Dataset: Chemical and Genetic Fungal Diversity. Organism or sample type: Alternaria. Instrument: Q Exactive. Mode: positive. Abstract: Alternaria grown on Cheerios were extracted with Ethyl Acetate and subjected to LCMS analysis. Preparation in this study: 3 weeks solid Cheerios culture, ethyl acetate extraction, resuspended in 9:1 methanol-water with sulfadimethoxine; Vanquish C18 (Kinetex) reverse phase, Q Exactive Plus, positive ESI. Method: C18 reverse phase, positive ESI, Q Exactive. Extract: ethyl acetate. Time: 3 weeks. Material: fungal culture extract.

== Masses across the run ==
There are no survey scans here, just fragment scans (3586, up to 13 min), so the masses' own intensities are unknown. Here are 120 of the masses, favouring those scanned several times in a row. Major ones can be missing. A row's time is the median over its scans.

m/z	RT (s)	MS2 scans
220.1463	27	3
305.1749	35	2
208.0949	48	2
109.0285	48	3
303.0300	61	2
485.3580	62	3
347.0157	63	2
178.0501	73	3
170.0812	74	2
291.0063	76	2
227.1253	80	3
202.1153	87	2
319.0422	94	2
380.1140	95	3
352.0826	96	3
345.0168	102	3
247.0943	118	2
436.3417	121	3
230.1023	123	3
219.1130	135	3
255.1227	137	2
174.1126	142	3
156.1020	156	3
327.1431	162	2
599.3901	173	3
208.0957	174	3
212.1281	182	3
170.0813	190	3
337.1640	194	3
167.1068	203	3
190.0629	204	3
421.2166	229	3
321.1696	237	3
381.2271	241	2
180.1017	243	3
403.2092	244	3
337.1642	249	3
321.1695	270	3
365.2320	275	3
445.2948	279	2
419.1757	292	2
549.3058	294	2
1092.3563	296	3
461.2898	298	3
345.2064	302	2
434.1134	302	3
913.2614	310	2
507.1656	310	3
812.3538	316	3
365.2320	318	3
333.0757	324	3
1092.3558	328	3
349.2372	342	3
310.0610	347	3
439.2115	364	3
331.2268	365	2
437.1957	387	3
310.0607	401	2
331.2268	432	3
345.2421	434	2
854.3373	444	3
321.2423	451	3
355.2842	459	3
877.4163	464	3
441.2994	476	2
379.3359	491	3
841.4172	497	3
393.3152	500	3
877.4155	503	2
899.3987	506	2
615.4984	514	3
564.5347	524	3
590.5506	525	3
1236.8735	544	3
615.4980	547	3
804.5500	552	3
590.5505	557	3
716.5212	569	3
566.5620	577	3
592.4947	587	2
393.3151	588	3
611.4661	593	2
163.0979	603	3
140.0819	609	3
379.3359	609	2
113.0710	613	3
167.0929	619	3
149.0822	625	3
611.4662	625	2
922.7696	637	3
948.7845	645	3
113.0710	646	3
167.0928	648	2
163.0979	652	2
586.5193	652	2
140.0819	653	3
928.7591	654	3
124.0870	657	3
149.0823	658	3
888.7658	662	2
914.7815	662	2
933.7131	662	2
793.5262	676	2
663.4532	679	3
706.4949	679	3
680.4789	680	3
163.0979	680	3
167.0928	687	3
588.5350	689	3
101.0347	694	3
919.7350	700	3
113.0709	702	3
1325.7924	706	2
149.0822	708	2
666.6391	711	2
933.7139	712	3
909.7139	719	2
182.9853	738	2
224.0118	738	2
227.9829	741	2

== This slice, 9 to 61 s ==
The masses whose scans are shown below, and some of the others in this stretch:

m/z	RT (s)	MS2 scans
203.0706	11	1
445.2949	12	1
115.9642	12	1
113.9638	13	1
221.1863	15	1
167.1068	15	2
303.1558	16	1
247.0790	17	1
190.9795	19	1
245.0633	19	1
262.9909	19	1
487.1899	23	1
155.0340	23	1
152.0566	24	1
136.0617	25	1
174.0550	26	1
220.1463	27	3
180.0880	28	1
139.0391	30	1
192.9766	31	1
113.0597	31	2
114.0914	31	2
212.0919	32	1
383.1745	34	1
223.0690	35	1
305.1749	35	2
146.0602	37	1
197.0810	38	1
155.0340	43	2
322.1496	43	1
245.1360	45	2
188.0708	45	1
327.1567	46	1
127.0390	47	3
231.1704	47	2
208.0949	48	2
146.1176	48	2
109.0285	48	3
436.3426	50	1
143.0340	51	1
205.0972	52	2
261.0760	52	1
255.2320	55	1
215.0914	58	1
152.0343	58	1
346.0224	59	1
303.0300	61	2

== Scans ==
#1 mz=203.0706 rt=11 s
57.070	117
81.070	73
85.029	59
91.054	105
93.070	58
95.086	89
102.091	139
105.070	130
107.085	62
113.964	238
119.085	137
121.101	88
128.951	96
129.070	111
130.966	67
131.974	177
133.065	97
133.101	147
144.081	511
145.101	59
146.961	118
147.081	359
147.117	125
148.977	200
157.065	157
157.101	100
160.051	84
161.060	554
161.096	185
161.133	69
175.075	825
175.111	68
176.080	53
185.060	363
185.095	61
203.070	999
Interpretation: Tentative composition C12H11O3+. (p = 0.81).
Annotated peaks:
  203.070 precursor
  185.060 C12H9O2+ (H2O lost)
  175.075 C11H11O2+ (CO lost)
  161.060 C10H9O2+ (C2H2O lost)
  160.051 C10H8O2+•
  157.065 C11H9O+ (CH2O2 lost)
  147.081 C10H11O+ (C2O2 lost)
  133.065 C9H9O+ (C3H2O2 lost)
  129.070 C10H9+ (C2H2O3 lost)
  119.085 C9H11+ (C3O3 lost)
  105.070 C8H9+ (C4H2O3 lost)
  91.054 C7H7+
  85.029 C4H5O2+

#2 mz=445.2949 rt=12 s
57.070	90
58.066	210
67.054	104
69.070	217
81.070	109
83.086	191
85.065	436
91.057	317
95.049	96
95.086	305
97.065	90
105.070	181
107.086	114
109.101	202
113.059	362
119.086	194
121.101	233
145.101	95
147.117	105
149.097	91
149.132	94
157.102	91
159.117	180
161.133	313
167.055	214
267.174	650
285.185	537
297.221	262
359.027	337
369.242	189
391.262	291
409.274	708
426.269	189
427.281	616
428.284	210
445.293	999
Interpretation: Ion C27H41O5+, likely [M+H]+ of C27H40O5; structure open. (p = 0.89).
Annotated peaks:
  445.293 precursor
  409.274 C27H37O3+ (2 H2O lost)
  391.262 C27H35O2+ (3 H2O lost)
  369.242 C24H33O3+ (C3H8O2 lost)
  297.221 C21H29O+
  285.185 C19H25O2+
  267.174 C19H23O+
  161.133 C12H17+
  159.117 C12H15+
  157.102 C12H13+
  149.132 C11H17+
  149.097 C10H13O+
  147.117 C11H15+
  145.101 C11H13+
  121.101 C9H13+
  119.086 C9H11+
  113.059 C6H9O2+
  109.101 C8H13+
  107.086 C8H11+
  105.070 C8H9+
  97.065 C6H9O+
  95.086 C7H11+
  95.049 C6H7O+
  85.065 C5H9O+
  83.086 C6H11+
  81.070 C6H9+
  69.070 C5H9+
  67.054 C5H7+
  57.070 C4H9+

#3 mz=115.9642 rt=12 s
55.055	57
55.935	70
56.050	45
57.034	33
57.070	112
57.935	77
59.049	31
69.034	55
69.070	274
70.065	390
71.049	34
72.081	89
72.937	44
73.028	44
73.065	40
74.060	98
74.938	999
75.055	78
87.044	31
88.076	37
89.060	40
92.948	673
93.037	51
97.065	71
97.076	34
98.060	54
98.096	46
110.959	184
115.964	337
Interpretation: Likely inorganic or metal-containing ion. A better scan would help confirm this. (p = 0.78)

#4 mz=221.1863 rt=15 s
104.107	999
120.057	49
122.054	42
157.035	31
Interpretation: Low-mass fragments fit 104.107 C5H14NO+. Often a marker: 104.107 (choline); isomers are possible. Candidate ion formulas, none certain: C10H25N2O3+ 0.57.

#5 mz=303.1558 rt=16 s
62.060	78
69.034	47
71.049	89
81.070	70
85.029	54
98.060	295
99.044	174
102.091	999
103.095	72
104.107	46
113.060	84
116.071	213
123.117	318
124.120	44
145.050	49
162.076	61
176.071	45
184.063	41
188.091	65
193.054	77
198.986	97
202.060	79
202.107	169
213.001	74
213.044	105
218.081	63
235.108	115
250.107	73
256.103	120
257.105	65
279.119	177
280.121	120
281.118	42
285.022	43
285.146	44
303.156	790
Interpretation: Tentative composition C13H23N2O6+. (p = 0.76).
Annotated peaks:
  303.156 precursor
  250.107 C13H16NO4+ (2 H2O + NH3 lost)
  235.108 C12H15N2O3+
  218.081 C12H12NO3+
  202.107 C9H16NO4+
  188.091 C8H14NO4+
  176.071 C10H10NO2+
  162.076 C6H12NO4+
  145.050 C6H9O4+
  123.117 C9H15+
  116.071 C5H10NO2+
  113.060 C6H9O2+
  104.107 C5H14NO+
  102.091 C5H12NO+
  99.044 C5H7O2+
  98.060 C5H8NO+
  85.029 C4H5O2+
  81.070 C6H9+
  71.049 C4H7O+
  69.034 C4H5O+
  62.060 C2H8NO+

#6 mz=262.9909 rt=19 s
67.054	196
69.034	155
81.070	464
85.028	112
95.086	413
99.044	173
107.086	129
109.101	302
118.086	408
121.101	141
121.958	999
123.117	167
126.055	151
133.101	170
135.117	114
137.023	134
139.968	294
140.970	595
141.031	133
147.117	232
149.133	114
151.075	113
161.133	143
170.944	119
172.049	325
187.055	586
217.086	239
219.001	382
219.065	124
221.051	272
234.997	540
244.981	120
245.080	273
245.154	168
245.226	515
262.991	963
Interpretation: Mass differences fit H2O to 244.981, CO to 234.997, CO2 to 219.001.

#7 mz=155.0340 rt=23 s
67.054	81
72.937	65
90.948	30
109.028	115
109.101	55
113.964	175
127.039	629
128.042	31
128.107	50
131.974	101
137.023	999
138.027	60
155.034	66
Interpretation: Ion C7H7O4+, likely [M+H]+ of C7H6O4; structure open. (p = 0.88).
Annotated peaks:
  155.034 precursor
  137.023 C7H5O3+ (H2O lost)
  127.039 C6H7O3+ (CO lost)
  109.028 C6H5O2+ (CH2O2 lost)
  67.054 C5H7+ (C2O4 lost)

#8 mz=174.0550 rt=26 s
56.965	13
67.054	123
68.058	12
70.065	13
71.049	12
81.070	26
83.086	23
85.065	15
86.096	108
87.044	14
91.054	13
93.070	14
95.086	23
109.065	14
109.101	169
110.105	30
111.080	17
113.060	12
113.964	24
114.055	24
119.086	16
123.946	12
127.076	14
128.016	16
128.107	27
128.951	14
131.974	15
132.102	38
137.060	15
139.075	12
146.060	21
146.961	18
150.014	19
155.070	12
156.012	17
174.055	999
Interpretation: Tentative composition C10H8NO2+. A better scan would help confirm this.

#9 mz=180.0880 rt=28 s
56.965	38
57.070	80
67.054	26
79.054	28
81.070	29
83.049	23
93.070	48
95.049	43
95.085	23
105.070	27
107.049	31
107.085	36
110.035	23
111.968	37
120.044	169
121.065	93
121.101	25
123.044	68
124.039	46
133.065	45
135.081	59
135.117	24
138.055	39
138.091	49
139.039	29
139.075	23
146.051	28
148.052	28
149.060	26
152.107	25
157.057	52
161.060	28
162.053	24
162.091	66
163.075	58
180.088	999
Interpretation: Tentative composition C7H10N5O+. The call may need more than this one scan.

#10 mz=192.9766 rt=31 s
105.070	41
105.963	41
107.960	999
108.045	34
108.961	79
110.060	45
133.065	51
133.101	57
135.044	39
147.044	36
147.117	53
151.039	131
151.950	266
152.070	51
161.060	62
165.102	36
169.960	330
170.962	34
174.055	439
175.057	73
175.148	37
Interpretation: Likely inorganic or metal-containing ion. A better scan would help confirm this. (p = 0.78)

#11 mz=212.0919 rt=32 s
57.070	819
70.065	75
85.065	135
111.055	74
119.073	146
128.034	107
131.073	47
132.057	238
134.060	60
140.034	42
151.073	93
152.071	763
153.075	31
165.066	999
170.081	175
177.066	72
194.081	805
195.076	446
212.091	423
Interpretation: Ion formula C10H14NO4+; adduct and structure open. (p = 0.99).
Annotated peaks:
  212.091 precursor
  194.081 C10H12NO3+ (H2O lost)
  170.081 C8H12NO3+ (C2H2O lost)
  152.071 C8H10NO2+ (C2H4O2 lost)
  140.034 C6H6NO3+ (C4H8O lost)
  132.057 C9H8O+•
  128.034 C5H6NO3+ (C5H8O lost)
  119.073 C8H9N+•
  85.065 C5H9O+
  70.065 C4H8N+
  57.070 C4H9+

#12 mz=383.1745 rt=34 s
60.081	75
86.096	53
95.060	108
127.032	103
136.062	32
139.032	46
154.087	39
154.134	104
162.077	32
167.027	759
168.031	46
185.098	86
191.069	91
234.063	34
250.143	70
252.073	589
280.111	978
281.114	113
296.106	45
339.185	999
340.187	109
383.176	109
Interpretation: Mass differences fit CO2 to 339.185. Low-mass fragments fit 154.134 C8H16N3+, 95.060 C5H7N2+, 86.096 C5H12N+, 60.081 C3H10N+. Candidate ion formulas, none certain: C17H27N4O4S+ 0.13.

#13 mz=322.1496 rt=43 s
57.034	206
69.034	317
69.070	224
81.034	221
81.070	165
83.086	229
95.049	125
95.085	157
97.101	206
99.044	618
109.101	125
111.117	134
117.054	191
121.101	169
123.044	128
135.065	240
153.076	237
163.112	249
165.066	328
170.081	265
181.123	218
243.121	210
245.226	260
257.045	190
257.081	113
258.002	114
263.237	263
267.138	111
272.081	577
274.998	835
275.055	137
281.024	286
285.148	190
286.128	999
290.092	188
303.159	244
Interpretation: Tentative composition C13H24NO8+. (p = 0.60).
Annotated peaks:
  286.128 C13H20NO6+ (2 H2O lost)
  181.123 C11H17O2+
  170.081 C8H12NO3+
  163.112 C11H15O+
  153.076 C5H13O5+
  135.065 C5H11O4+
  123.044 C7H7O2+
  121.101 C9H13+
  117.054 C5H9O3+
  111.117 C8H15+
  109.101 C8H13+
  99.044 C5H7O2+
  97.101 C7H13+
  95.085 C7H11+
  95.049 C6H7O+
  83.086 C6H11+
  81.070 C6H9+
  81.034 C5H5O+
  69.070 C5H9+
  69.034 C4H5O+
  57.034 C3H5O+

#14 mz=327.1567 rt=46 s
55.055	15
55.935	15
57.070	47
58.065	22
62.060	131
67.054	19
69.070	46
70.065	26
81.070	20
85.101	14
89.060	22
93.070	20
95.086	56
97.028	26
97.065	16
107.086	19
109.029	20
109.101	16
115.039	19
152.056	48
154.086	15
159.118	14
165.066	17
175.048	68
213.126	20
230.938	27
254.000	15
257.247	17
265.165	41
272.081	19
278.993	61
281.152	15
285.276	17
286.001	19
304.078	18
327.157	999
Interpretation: Mass differences fit CH2O2 to 281.152. Low-mass fragments fit 154.086 C8H12NO2+, 115.039 C5H7O3+, 109.101 C8H13+, 109.029 C6H5O2+, 107.086 C8H11+, 97.065 C6H9O+, 97.028 C5H5O2+, 95.086 C7H11+, 93.070 C7H9+, 89.060 C4H9O2+, 85.101 C6H13+, 81.070 C6H9+, 70.065 C4H8N+, 69.070 C5H9+, 67.054 C5H7+, 62.060 C2H8NO+, 58.065 C3H8N+, 57.070 C4H9+, 55.055 C4H7+. Often a marker: 89.060 (polyethylene glycol unit), 70.065 (proline immonium); isomers are possible.

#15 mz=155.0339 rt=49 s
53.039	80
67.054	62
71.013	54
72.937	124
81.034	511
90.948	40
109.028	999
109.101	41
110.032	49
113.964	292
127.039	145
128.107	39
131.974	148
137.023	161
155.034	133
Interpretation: Ion C7H7O4+, likely [M+H]+ of C7H6O4; structure open. (p = 0.82).
Annotated peaks:
  155.034 precursor
  137.023 C7H5O3+ (H2O lost)
  127.039 C6H7O3+ (CO lost)
  109.028 C6H5O2+ (CH2O2 lost)
  81.034 C5H5O+ (C2H2O3 lost)
  71.013 C3H3O2+ (C4H4O2 lost)
  67.054 C5H7+ (C2O4 lost)
  53.039 C4H5+

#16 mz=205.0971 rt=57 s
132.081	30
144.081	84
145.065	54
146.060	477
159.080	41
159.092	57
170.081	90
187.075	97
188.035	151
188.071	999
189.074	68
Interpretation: [M+H]+ of C11H12N2O2. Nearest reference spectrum Tryptophan, NC(Cc1c[nH]c2ccccc12)C(=O)O; the fit is partial, so an isomer is as likely. Alternative with the same formula: O=C(O)CNCc1c[nH]c2ccccc12.
Annotated peaks:
  188.071 C11H10NO2+ (NH3 lost)
  159.092 C10H11N2+ (CH2O2 lost)
  146.060 C9H8NO+ (C2H5NO lost)
  144.081 C10H10N+ (CH3NO2 lost)
  132.081 C9H10N+ (C2H3NO2 lost)

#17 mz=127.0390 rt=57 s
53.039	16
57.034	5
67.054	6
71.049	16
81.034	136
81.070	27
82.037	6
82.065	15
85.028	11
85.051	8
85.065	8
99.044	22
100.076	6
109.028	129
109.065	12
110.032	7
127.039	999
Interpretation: Ion formula C6H7O3+; adduct and structure open. (p = 1.00).
Annotated peaks:
  127.039 precursor
  109.028 C6H5O2+ (H2O lost)
  99.044 C5H7O2+ (CO lost)
  85.028 C4H5O2+ (C2H2O lost)
  81.034 C5H5O+ (CH2O2 lost)
  71.049 C4H7O+ (C2O2 lost)
  53.039 C4H5+ (C2H2O3 lost)

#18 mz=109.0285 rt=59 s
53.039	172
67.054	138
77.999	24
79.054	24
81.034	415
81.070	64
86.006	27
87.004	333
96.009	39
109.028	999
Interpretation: [M+H-H2O]+ of C6H6O3; best candidate, uncertain: 5-Hydroxymethyl-2-furancarboxaldehyde, O=Cc1ccc(CO)o1. (p = 0.55).
Chance of each structure:
  5-Hydroxymethyl-2-furancarboxaldehyde, O=Cc1ccc(CO)o1 as [M+H-H2O]+, p=0.55
  1,4-benzoquinone, O=C1C=CC(=O)C=C1 as [M+H]+, p=0.04
  other, p=0.41
Annotated peaks:
  109.028 precursor
  81.034 C5H5O+ (CO lost)
  53.039 C4H5+ (C2O2 lost)

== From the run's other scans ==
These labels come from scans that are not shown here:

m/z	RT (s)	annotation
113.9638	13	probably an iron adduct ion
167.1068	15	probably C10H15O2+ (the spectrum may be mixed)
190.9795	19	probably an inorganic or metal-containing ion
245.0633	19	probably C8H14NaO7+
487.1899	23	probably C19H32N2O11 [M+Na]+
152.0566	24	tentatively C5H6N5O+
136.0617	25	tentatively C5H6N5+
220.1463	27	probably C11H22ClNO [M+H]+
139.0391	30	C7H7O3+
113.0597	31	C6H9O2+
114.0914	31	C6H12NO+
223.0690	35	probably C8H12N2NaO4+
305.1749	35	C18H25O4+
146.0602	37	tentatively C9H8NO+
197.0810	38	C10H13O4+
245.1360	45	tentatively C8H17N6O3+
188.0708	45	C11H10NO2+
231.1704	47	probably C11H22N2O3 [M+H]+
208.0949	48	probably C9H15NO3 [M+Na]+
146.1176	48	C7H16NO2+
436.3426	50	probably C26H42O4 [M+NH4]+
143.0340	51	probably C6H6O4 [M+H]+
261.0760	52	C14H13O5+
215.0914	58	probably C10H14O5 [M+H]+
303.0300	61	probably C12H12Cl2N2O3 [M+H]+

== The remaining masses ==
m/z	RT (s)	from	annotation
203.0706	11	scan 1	tentatively C12H11O3+
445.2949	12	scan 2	probably C27H40O5 [M+H]+
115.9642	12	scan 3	probably an inorganic or metal-containing ion
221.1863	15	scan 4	unlabelled
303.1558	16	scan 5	tentatively C13H23N2O6+
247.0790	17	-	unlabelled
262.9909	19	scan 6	unlabelled
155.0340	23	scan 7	probably C7H6O4 [M+H]+
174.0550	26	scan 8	tentatively C10H8NO2+
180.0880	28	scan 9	tentatively C7H10N5O+
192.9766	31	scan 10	probably an inorganic or metal-containing ion
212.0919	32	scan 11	C10H14NO4+
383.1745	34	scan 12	unlabelled
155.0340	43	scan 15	probably C7H6O4 [M+H]+
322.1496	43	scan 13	tentatively C13H24NO8+
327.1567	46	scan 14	unlabelled
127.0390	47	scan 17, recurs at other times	C6H7O3+ (perhaps background, or a peak's tail)
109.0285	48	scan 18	tentatively 5-Hydroxymethyl-2-furancarboxaldehyde, C6H6O3 [M+H-H2O]+
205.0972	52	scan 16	tentatively Tryptophan or an isomer, C11H12N2O2 [M+H]+
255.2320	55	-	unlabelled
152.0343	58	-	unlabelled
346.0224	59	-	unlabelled